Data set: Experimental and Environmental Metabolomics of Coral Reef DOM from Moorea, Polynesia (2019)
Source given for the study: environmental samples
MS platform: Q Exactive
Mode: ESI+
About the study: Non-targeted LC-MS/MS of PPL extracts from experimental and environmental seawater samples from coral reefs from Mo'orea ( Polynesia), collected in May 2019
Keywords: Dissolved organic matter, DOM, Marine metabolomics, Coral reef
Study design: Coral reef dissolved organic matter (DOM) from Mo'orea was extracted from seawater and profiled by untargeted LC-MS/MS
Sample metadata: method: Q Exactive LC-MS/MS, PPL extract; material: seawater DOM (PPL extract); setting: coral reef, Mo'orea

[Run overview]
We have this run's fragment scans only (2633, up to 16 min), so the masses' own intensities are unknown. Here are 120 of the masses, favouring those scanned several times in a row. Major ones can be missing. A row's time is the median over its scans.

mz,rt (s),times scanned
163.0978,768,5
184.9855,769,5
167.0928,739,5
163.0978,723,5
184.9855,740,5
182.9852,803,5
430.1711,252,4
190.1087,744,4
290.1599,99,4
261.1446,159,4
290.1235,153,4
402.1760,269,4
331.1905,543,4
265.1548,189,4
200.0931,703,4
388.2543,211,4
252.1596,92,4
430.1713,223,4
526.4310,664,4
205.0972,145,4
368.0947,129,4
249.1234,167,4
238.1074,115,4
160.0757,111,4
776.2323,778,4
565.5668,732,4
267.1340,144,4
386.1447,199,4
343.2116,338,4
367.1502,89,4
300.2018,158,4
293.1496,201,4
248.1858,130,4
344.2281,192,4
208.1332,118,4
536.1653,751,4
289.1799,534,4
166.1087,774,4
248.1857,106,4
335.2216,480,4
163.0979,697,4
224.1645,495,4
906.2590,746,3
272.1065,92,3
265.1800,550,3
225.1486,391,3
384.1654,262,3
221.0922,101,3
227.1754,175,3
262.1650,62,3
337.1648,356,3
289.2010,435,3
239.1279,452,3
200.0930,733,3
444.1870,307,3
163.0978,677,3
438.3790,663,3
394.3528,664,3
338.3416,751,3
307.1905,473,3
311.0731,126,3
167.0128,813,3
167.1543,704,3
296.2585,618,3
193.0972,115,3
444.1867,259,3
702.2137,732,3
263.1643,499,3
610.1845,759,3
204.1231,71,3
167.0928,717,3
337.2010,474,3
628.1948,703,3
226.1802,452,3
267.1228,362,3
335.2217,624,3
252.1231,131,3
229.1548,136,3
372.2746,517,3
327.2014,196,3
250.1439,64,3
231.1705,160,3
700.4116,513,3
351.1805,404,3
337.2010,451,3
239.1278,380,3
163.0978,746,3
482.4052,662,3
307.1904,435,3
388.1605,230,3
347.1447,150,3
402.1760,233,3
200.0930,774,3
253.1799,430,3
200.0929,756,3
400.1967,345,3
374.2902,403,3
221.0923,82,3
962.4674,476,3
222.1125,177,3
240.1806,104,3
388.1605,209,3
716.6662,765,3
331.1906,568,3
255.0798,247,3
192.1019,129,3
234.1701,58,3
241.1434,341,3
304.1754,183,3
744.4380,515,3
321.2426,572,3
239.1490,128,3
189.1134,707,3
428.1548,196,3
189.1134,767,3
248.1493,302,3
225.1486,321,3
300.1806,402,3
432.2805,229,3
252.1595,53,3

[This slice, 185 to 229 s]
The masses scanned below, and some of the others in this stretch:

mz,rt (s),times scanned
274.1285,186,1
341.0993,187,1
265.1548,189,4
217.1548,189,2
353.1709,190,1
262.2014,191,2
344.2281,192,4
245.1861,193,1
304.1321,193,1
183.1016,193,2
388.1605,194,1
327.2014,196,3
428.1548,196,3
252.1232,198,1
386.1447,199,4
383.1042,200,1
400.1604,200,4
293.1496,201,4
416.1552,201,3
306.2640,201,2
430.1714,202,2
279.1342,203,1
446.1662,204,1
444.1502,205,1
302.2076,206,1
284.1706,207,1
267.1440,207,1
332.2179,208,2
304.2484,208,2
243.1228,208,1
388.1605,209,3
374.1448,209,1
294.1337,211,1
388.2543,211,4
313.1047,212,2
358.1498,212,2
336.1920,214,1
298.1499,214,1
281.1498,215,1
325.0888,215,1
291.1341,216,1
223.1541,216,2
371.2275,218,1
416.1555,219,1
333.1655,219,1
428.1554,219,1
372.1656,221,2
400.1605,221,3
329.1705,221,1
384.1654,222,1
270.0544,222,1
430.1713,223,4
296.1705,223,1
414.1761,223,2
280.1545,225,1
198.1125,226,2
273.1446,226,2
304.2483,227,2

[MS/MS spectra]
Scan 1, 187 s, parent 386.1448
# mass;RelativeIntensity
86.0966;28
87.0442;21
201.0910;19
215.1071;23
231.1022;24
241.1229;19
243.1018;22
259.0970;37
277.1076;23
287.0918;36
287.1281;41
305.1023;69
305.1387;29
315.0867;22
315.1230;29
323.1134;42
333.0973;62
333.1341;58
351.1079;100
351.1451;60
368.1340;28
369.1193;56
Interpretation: Ion formula C17H24NO9+; adduct and structure open.
Assigned peaks: 87.0442 C4H7O2+ | 201.0910 C13H13O2+ | 215.1071 C14H15O2+ | 231.1022 C14H15O3+ | 241.1229 C16H17O2+ | 243.1018 C15H15O3+ | 259.0970 C15H15O4+ | 277.1076 C15H17O5+ | 287.0918 C16H15O5+ | 305.1023 C16H17O6+ | 315.0867 C17H15O6+ | 323.1134 C16H19O7+ | 333.0973 C17H17O7+ | 351.1079 C17H19O8+ | 368.1340 C17H22NO8+ | 369.1193 C17H21O9+

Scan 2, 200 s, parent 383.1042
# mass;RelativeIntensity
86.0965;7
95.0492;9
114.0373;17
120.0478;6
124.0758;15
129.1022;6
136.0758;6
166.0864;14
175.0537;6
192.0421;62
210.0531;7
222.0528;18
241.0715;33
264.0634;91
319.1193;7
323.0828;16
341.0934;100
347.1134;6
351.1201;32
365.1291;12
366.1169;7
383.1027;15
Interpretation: Neutral losses: C2H2O to 341.0934, C2H4O2 to 323.0828. Small ions: 166.0864 C9H12NO2+, 136.0758 C8H10NO+, 129.1022 C6H13N2O+, 124.0758 C7H10NO+, 95.0492 C6H7O+, 86.0965 C5H12N+. Formula candidates: C18H18F3N2O2S+ 0.20.

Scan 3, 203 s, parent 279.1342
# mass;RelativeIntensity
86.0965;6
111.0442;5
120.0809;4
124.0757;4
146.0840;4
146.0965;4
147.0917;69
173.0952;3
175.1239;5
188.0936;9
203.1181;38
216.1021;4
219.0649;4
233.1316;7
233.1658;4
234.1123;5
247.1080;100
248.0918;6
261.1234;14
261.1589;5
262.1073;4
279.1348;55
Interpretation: C14H19N2O4+; most likely C14H18N2O4 as [M+H]+. No structure assigned.
Ranked candidates for C14H18N2O4 [M+H]+: alpha-ribazole, Cc1cc2ncn(C3OC(CO)C(O)C3O)c2cc1C, p=0.26 | something else, p=0.74
Assigned peaks: 86.0965 C5H12N+ | 111.0442 C6H7O2+ | 147.0917 C9H11N2+ | 175.1239 C11H15N2+ | 203.1181 C12H15N2O+ | 216.1021 C13H14NO2+ | 234.1123 C13H16NO3+ | 247.1080 C13H15N2O3+ | 248.0918 C13H14NO4+ | 261.1234 C14H17N2O3+ | 262.1073 C14H16NO4+ | 279.1348 C14H19N2O4+ precursor

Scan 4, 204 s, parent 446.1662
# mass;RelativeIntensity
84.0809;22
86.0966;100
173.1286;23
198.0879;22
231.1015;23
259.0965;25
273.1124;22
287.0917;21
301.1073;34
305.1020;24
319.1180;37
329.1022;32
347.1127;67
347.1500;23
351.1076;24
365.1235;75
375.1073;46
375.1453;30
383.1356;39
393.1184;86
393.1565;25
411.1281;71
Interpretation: Ion formula C19H28NO11+; adduct and structure open.
Assigned peaks: 198.0879 C10H14O4+• | 231.1015 C14H15O3+ | 273.1124 C16H17O4+ | 287.0917 C16H15O5+ | 301.1073 C17H17O5+ | 305.1020 C16H17O6+ | 319.1180 C17H19O6+ | 329.1022 C18H17O6+ | 347.1127 C18H19O7+ | 351.1076 C17H19O8+ | 365.1235 C18H21O8+ | 375.1073 C19H19O8+ | 393.1184 C19H21O9+ | 411.1281 C19H23O10+

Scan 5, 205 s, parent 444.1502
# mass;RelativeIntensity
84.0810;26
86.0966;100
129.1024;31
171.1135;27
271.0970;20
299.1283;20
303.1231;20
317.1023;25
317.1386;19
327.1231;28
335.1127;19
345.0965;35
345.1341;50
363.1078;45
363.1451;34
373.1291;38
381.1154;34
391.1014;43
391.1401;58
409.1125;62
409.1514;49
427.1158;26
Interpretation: Ion formula C19H26NO11+; adduct and structure open.
Assigned peaks: 271.0970 C16H15O4+ | 299.1283 C18H19O4+ | 303.1231 C17H19O5+ | 317.1023 C17H17O6+ | 317.1386 C18H21O5+ | 335.1127 C17H19O7+ | 345.0965 C18H17O7+ | 363.1078 C18H19O8+ | 409.1125 C19H21O10+

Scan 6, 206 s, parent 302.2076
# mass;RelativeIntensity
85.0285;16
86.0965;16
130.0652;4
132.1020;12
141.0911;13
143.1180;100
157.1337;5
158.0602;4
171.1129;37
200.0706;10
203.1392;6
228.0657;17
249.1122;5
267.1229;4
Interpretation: C14H28N3O4+; most likely C14H27N3O4 as [M+H]+. No structure assigned.
Assigned peaks: 85.0285 C4H5O2+ | 86.0965 C5H12N+ | 132.1020 C6H14NO2+ | 141.0911 C8H13O2+ | 143.1180 C7H15N2O+ | 157.1337 C8H17N2O+ | 171.1129 C8H15N2O2+ | 203.1392 C9H19N2O3+

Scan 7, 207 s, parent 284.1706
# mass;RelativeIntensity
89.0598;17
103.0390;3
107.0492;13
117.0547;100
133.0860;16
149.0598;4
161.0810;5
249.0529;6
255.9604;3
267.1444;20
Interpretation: [M+NH4]+ of C11H22O7; best candidate, uncertain: COC(=O)COCCOCCOCCOCCO.
Ranked candidates for C11H22O7 [M+NH4]+: COC(=O)COCCOCCOCCOCCO, p=0.68 | something else, p=0.32
Assigned peaks: 89.0598 C4H9O2+ | 107.0492 C7H7O+ | 117.0547 C5H9O3+ | 133.0860 C6H13O3+ | 267.1444 C11H23O7+

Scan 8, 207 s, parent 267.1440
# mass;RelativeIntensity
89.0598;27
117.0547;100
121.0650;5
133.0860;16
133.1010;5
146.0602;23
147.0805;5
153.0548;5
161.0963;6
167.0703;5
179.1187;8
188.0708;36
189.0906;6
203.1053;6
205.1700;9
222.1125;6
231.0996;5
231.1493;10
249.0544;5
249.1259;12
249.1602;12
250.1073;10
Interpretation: Comes out with scan 7, and the two masses fit one molecule, C11H22O7, as [M+NH4]+ there and [M+H]+ here. So this ion is probably C11H23O7+.
Assigned peaks: 89.0598 C4H9O2+ | 117.0547 C5H9O3+ | 121.0650 C8H9O+ | 133.0860 C6H13O3+ | 133.1010 C10H13+ | 147.0805 C10H11O+ | 153.0548 C8H9O3+ | 167.0703 C9H11O3+

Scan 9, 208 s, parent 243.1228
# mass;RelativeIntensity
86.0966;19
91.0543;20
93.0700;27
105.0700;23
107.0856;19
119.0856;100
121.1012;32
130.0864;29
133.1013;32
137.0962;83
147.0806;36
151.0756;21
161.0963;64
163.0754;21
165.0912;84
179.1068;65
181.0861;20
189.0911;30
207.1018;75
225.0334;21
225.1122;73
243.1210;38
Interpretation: Formula only (level 4): C12H18O5, [M+H]+.
Assigned peaks: 91.0543 C7H7+ | 93.0700 C7H9+ | 105.0700 C8H9+ | 107.0856 C8H11+ | 119.0856 C9H11+ | 121.1012 C9H13+ | 133.1013 C10H13+ | 137.0962 C9H13O+ | 147.0806 C10H11O+ | 151.0756 C9H11O2+ | 161.0963 C11H13O+ | 163.0754 C10H11O2+ | 165.0912 C10H13O2+ | 179.1068 C11H15O2+ | 181.0861 C10H13O3+ | 189.0911 C12H13O2+ | 207.1018 C12H15O3+ | 225.1122 C12H17O4+ | 243.1210 C12H19O5+ precursor

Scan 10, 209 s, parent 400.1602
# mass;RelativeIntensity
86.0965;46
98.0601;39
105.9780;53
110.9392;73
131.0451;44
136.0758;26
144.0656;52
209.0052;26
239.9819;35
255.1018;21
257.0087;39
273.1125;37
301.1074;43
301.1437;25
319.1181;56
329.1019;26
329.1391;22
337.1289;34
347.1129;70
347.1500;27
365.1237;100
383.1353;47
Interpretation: Ion formula C18H26NO9+; adduct and structure open.
Assigned peaks: 255.1018 C16H15O3+ | 273.1125 C16H17O4+ | 301.1074 C17H17O5+ | 319.1181 C17H19O6+ | 329.1019 C18H17O6+ | 337.1289 C17H21O7+ | 347.1129 C18H19O7+ | 365.1237 C18H21O8+

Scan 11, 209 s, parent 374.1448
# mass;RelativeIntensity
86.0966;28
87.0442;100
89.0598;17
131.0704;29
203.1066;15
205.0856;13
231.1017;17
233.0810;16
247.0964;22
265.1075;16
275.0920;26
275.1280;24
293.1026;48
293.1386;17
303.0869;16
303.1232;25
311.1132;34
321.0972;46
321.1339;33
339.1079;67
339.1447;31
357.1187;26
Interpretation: Ion formula C16H24NO9+; adduct and structure open.
Assigned peaks: 87.0442 C4H7O2+ | 89.0598 C4H9O2+ | 131.0704 C6H11O3+ | 203.1066 C13H15O2+ | 205.0856 C12H13O3+ | 231.1017 C14H15O3+ | 233.0810 C13H13O4+ | 247.0964 C14H15O4+ | 265.1075 C14H17O5+ | 275.0920 C15H15O5+ | 293.1026 C15H17O6+ | 303.0869 C16H15O6+ | 311.1132 C15H19O7+ | 321.0972 C16H17O7+ | 339.1079 C16H19O8+ | 357.1187 C16H21O9+

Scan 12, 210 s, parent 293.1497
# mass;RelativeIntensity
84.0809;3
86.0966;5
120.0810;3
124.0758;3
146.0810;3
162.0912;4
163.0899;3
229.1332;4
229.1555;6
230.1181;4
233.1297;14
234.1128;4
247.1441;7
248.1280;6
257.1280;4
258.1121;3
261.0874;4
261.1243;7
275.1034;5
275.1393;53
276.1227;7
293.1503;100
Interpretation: Ion formula C15H21N2O4+; adduct and structure open.
Assigned peaks: 84.0809 C5H10N+ | 86.0966 C5H12N+ | 120.0810 C8H10N+ | 124.0758 C7H10NO+ | 146.0810 C6H12NO3+ | 162.0912 C10H12NO+ | 229.1332 C14H17N2O+ | 230.1181 C14H16NO2+ | 234.1128 C13H16NO3+ | 247.1441 C14H19N2O2+ | 248.1280 C14H18NO3+ | 257.1280 C15H17N2O2+ | 258.1121 C15H16NO3+ | 261.1243 C14H17N2O3+ | 275.1393 C15H19N2O3+ | 276.1227 C15H18NO4+ | 293.1503 C15H21N2O4+ precursor

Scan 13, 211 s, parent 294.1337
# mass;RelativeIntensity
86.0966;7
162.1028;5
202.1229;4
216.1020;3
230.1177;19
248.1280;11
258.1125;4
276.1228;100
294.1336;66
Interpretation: C15H20NO5+; most likely C15H19NO5 as [M+H]+. No structure assigned.
Assigned peaks: 86.0966 C5H12N+ | 230.1177 C14H16NO2+ | 248.1280 C14H18NO3+ | 258.1125 C15H16NO3+ | 276.1228 C15H18NO4+ | 294.1336 C15H20NO5+ precursor

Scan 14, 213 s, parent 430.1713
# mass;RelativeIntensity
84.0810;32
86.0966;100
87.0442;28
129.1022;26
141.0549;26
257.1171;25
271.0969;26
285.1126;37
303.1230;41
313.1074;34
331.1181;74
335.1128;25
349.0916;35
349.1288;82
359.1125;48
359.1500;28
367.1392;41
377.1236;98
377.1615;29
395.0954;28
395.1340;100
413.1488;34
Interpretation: Ion formula C19H28NO10+; adduct and structure open.
Assigned peaks: 87.0442 C4H7O2+ | 141.0549 C7H9O3+ | 257.1171 C16H17O3+ | 271.0969 C16H15O4+ | 285.1126 C17H17O4+ | 303.1230 C17H19O5+ | 313.1074 C18H17O5+ | 331.1181 C18H19O6+ | 335.1128 C17H19O7+ | 349.0916 C17H17O8+ | 349.1288 C18H21O7+ | 359.1125 C19H19O7+ | 367.1392 C18H23O8+ | 377.1236 C19H21O8+ | 395.1340 C19H23O9+

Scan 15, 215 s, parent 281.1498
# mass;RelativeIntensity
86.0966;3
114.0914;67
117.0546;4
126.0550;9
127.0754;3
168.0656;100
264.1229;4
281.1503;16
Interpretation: C14H21N2O4+; most likely C14H20N2O4 as [M+H]+. No structure assigned.
Assigned peaks: 114.0914 C6H12NO+ | 126.0550 C6H8NO2+ | 168.0656 C8H10NO3+ | 281.1503 C14H21N2O4+ precursor

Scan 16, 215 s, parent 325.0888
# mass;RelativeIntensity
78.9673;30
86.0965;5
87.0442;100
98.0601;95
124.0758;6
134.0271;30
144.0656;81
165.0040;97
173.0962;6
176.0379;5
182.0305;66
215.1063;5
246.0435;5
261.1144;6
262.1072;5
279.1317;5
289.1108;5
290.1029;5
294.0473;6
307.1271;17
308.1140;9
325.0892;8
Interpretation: Best ion formula, uncertain: C11H21N2O5S2+.
Assigned peaks: 78.9673 CH3S2+ | 86.0965 C5H12N+ | 87.0442 C4H7O2+ | 98.0601 C5H8NO+ | 124.0758 C7H10NO+ | 134.0271 C4H8NO2S+ | 144.0656 C6H10NO3+ | 165.0040 C5H9O2S2+ | 176.0379 C6H10NO3S+ | 182.0305 C5H12NO2S2+ | 246.0435 C9H12NO5S+ | 294.0473 C10H16NO5S2+ | 325.0892 C11H21N2O5S2+ precursor

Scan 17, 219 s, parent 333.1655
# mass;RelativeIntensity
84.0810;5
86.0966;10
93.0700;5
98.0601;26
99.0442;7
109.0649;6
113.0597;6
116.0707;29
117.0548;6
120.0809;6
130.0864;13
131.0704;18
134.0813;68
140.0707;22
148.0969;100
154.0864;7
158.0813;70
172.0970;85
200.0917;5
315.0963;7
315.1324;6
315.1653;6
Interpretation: [M+H]+ of C14H24N2O7; best candidate, uncertain: Spectinomycin, CNC1C(O)C(NC)C2OC3(O)C(=O)CC(C)OC3OC2C1O.
Ranked candidates for C14H24N2O7 [M+H]+: Spectinomycin, CNC1C(O)C(NC)C2OC3(O)C(=O)CC(C)OC3OC2C1O, p=0.57 | something else, p=0.43
Assigned peaks: 84.0810 C5H10N+ | 86.0966 C5H12N+ | 93.0700 C7H9+ | 98.0601 C5H8NO+ | 99.0442 C5H7O2+ | 109.0649 C7H9O+ | 113.0597 C6H9O2+ | 116.0707 C5H10NO2+ | 117.0548 C5H9O3+ | 120.0809 C8H10N+ | 130.0864 C6H12NO2+ | 131.0704 C6H11O3+ | 134.0813 C5H12NO3+ | 140.0707 C7H10NO2+ | 148.0969 C6H14NO3+ | 154.0864 C8H12NO2+ | 158.0813 C7H12NO3+ | 172.0970 C8H14NO3+ | 200.0917 C9H14NO4+

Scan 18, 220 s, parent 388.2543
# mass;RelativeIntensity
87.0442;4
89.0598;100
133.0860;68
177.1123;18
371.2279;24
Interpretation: C16H34O9, seen as [M+NH4]+; assigned to Octaethylene glycol, OCCOCCOCCOCCOCCOCCOCCOCCO.
Ranked candidates for C16H34O9 [M+NH4]+: Octaethylene glycol, OCCOCCOCCOCCOCCOCCOCCOCCO, p=0.90 | something else, p=0.10
Assigned peaks: 87.0442 C4H7O2+ | 89.0598 C4H9O2+ | 133.0860 C6H13O3+ | 177.1123 C8H17O4+ | 371.2279 C16H35O9+

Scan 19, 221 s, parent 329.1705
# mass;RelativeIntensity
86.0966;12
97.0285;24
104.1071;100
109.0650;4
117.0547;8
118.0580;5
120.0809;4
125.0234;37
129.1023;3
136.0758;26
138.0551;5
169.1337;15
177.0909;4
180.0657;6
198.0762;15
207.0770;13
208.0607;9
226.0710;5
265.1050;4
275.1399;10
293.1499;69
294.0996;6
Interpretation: Best ion formula, uncertain: C15H25N2O6+.
Assigned peaks: 86.0966 C5H12N+ | 97.0285 C5H5O2+ | 104.1071 C5H14NO+ | 117.0547 C5H9O3+ | 120.0809 C8H10N+ | 125.0234 C6H5O3+ | 136.0758 C8H10NO+ | 138.0551 C7H8NO2+ | 169.1337 C9H17N2O+ | 180.0657 C9H10NO3+ | 198.0762 C9H12NO4+ | 226.0710 C10H12NO5+ | 275.1399 C15H19N2O3+ | 293.1499 C15H21N2O4+

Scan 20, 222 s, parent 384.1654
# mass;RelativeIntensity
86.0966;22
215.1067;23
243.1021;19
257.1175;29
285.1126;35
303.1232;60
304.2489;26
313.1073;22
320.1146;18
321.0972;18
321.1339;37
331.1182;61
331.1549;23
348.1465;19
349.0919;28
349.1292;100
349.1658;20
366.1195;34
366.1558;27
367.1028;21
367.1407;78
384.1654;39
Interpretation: Ion formula C18H26NO8+; adduct and structure open.
Assigned peaks: 215.1067 C14H15O2+ | 243.1021 C15H15O3+ | 257.1175 C16H17O3+ | 285.1126 C17H17O4+ | 303.1232 C17H19O5+ | 313.1073 C18H17O5+ | 321.0972 C16H17O7+ | 321.1339 C17H21O6+ | 331.1182 C18H19O6+ | 349.1292 C18H21O7+ | 366.1558 C18H24NO7+ | 384.1654 C18H26NO8+ precursor

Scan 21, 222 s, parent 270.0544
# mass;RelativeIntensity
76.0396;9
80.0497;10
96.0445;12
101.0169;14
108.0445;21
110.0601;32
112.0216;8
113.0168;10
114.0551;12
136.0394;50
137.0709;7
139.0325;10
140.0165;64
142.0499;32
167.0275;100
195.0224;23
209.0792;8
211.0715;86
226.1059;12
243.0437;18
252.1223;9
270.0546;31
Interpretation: C10H12N3O4S+; most likely C10H11N3O4S as [M+H]+. No structure assigned.
Assigned peaks: 76.0396 C2H6NO2+ | 80.0497 C5H6N+ | 96.0445 C5H6NO+ | 101.0169 C3H5N2S+ | 108.0445 C6H6NO+ | 110.0601 C6H8NO+ | 112.0216 C5H6NS+ | 113.0168 C4H5N2S+ | 114.0551 C5H8NO2+ | 136.0394 C7H6NO2+ | 137.0709 C7H9N2O+ | 139.0325 C6H7N2S+ | 140.0165 C6H6NOS+ | 142.0499 C6H8NO3+ | 167.0275 C7H7N2OS+ | 195.0224 C8H7N2O2S+ | 211.0715 C9H11N2O4+ | 243.0437 C9H11N2O4S+ | 270.0546 C10H12N3O4S+ precursor

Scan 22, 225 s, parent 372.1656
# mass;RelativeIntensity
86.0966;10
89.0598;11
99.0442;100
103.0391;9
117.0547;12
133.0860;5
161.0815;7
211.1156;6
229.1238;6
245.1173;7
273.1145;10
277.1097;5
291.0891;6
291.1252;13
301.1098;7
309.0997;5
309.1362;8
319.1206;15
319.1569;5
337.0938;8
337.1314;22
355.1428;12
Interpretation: C17H26NO8+; most likely C17H22O8 as [M+NH4]+. No structure assigned. This scan alone may not settle the call.
Assigned peaks: 89.0598 C4H9O2+ | 99.0442 C5H7O2+ | 103.0391 C4H7O3+ | 117.0547 C5H9O3+ | 133.0860 C6H13O3+ | 161.0815 C7H13O4+ | 245.1173 C15H17O3+

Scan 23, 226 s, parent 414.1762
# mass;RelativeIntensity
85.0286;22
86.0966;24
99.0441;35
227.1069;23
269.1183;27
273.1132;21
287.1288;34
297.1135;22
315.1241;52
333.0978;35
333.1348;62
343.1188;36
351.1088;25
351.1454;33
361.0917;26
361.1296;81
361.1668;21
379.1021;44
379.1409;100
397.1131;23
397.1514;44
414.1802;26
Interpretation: Ion formula C19H28NO9+; adduct and structure open.

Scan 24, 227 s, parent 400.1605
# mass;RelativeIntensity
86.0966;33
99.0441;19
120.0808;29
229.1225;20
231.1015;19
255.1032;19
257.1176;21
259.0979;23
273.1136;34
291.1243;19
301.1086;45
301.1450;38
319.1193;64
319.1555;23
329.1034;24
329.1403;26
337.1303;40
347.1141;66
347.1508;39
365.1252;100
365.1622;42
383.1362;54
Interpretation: Ion formula C18H26NO9+; adduct and structure open.

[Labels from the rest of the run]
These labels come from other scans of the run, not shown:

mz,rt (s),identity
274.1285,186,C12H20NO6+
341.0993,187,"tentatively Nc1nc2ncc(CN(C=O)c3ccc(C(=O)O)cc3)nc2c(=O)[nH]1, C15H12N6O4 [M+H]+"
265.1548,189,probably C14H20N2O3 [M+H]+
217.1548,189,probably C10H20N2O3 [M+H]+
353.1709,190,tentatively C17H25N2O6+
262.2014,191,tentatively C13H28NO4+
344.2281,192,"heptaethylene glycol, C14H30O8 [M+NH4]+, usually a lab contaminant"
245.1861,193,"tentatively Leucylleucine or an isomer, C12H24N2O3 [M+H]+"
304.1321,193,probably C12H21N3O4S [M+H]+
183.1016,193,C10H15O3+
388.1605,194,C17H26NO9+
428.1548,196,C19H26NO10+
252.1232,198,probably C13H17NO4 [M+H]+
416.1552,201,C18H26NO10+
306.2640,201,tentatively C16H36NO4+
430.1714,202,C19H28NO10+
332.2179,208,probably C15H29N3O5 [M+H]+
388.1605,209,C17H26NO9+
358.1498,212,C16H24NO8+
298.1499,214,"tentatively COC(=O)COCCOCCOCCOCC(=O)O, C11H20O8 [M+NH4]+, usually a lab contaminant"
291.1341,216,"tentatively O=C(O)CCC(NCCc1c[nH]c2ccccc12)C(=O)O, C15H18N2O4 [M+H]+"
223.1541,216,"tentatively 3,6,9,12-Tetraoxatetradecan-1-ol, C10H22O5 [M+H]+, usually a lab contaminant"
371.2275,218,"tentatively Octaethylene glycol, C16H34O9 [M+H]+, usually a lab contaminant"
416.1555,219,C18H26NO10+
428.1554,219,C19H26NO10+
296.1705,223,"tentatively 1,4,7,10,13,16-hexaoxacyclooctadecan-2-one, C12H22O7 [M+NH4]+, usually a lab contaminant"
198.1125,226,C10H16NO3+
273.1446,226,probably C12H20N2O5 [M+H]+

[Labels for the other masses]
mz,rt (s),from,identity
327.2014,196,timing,"probably [M+H]+ of the molecule that gives 344.2281 (heptaethylene glycol), usually a lab contaminant"
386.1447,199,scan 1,C17H24NO9+
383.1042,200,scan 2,unlabelled
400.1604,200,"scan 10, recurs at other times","C18H26NO9+ (perhaps background, or a peak's tail)"
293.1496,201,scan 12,C15H21N2O4+
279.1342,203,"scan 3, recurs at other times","probably C14H18N2O4 [M+H]+ (perhaps background, or a peak's tail)"
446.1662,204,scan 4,C19H28NO11+
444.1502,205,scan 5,C19H26NO11+
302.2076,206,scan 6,probably C14H27N3O4 [M+H]+
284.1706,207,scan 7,"tentatively COC(=O)COCCOCCOCCOCCO, C11H22O7 [M+NH4]+, usually a lab contaminant"
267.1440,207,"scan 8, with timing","probably [M+H]+ of the molecule that gives 284.1706 (tentatively COC(=O)COCCOCCOCCOCCO), usually a lab contaminant"
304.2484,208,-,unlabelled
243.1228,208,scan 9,probably C12H18O5 [M+H]+
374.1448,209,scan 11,C16H24NO9+
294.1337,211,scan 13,probably C15H19NO5 [M+H]+
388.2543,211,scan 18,"Octaethylene glycol, C16H34O9 [M+NH4]+, usually a lab contaminant"
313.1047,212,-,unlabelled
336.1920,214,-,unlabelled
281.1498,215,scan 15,probably C14H20N2O4 [M+H]+
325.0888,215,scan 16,tentatively C11H21N2O5S2+
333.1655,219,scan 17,"tentatively Spectinomycin, C14H24N2O7 [M+H]+"
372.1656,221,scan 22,probably C17H22O8 [M+NH4]+
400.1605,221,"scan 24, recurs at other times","probably C18H26NO9+ (perhaps background, or a peak's tail)"
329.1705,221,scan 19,tentatively C15H25N2O6+
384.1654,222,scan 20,C18H26NO8+
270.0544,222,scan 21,probably C10H11N3O4S [M+H]+
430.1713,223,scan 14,C19H28NO10+
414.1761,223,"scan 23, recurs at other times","probably C19H28NO9+ (perhaps background, or a peak's tail)"
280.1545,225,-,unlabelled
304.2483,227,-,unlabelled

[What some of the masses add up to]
- At 192 s, 2 masses probably come from one molecule, heptaethylene glycol (C14H30O8), usually a lab contaminant: 344.2281 [M+NH4]+ and 327.2014 [M+H]+.
- At 207 s, 2 masses probably come from one molecule, tentatively COC(=O)COCCOCCOCCOCCO (C11H22O7), usually a lab contaminant: 284.1706 [M+NH4]+ and 267.1440 [M+H]+.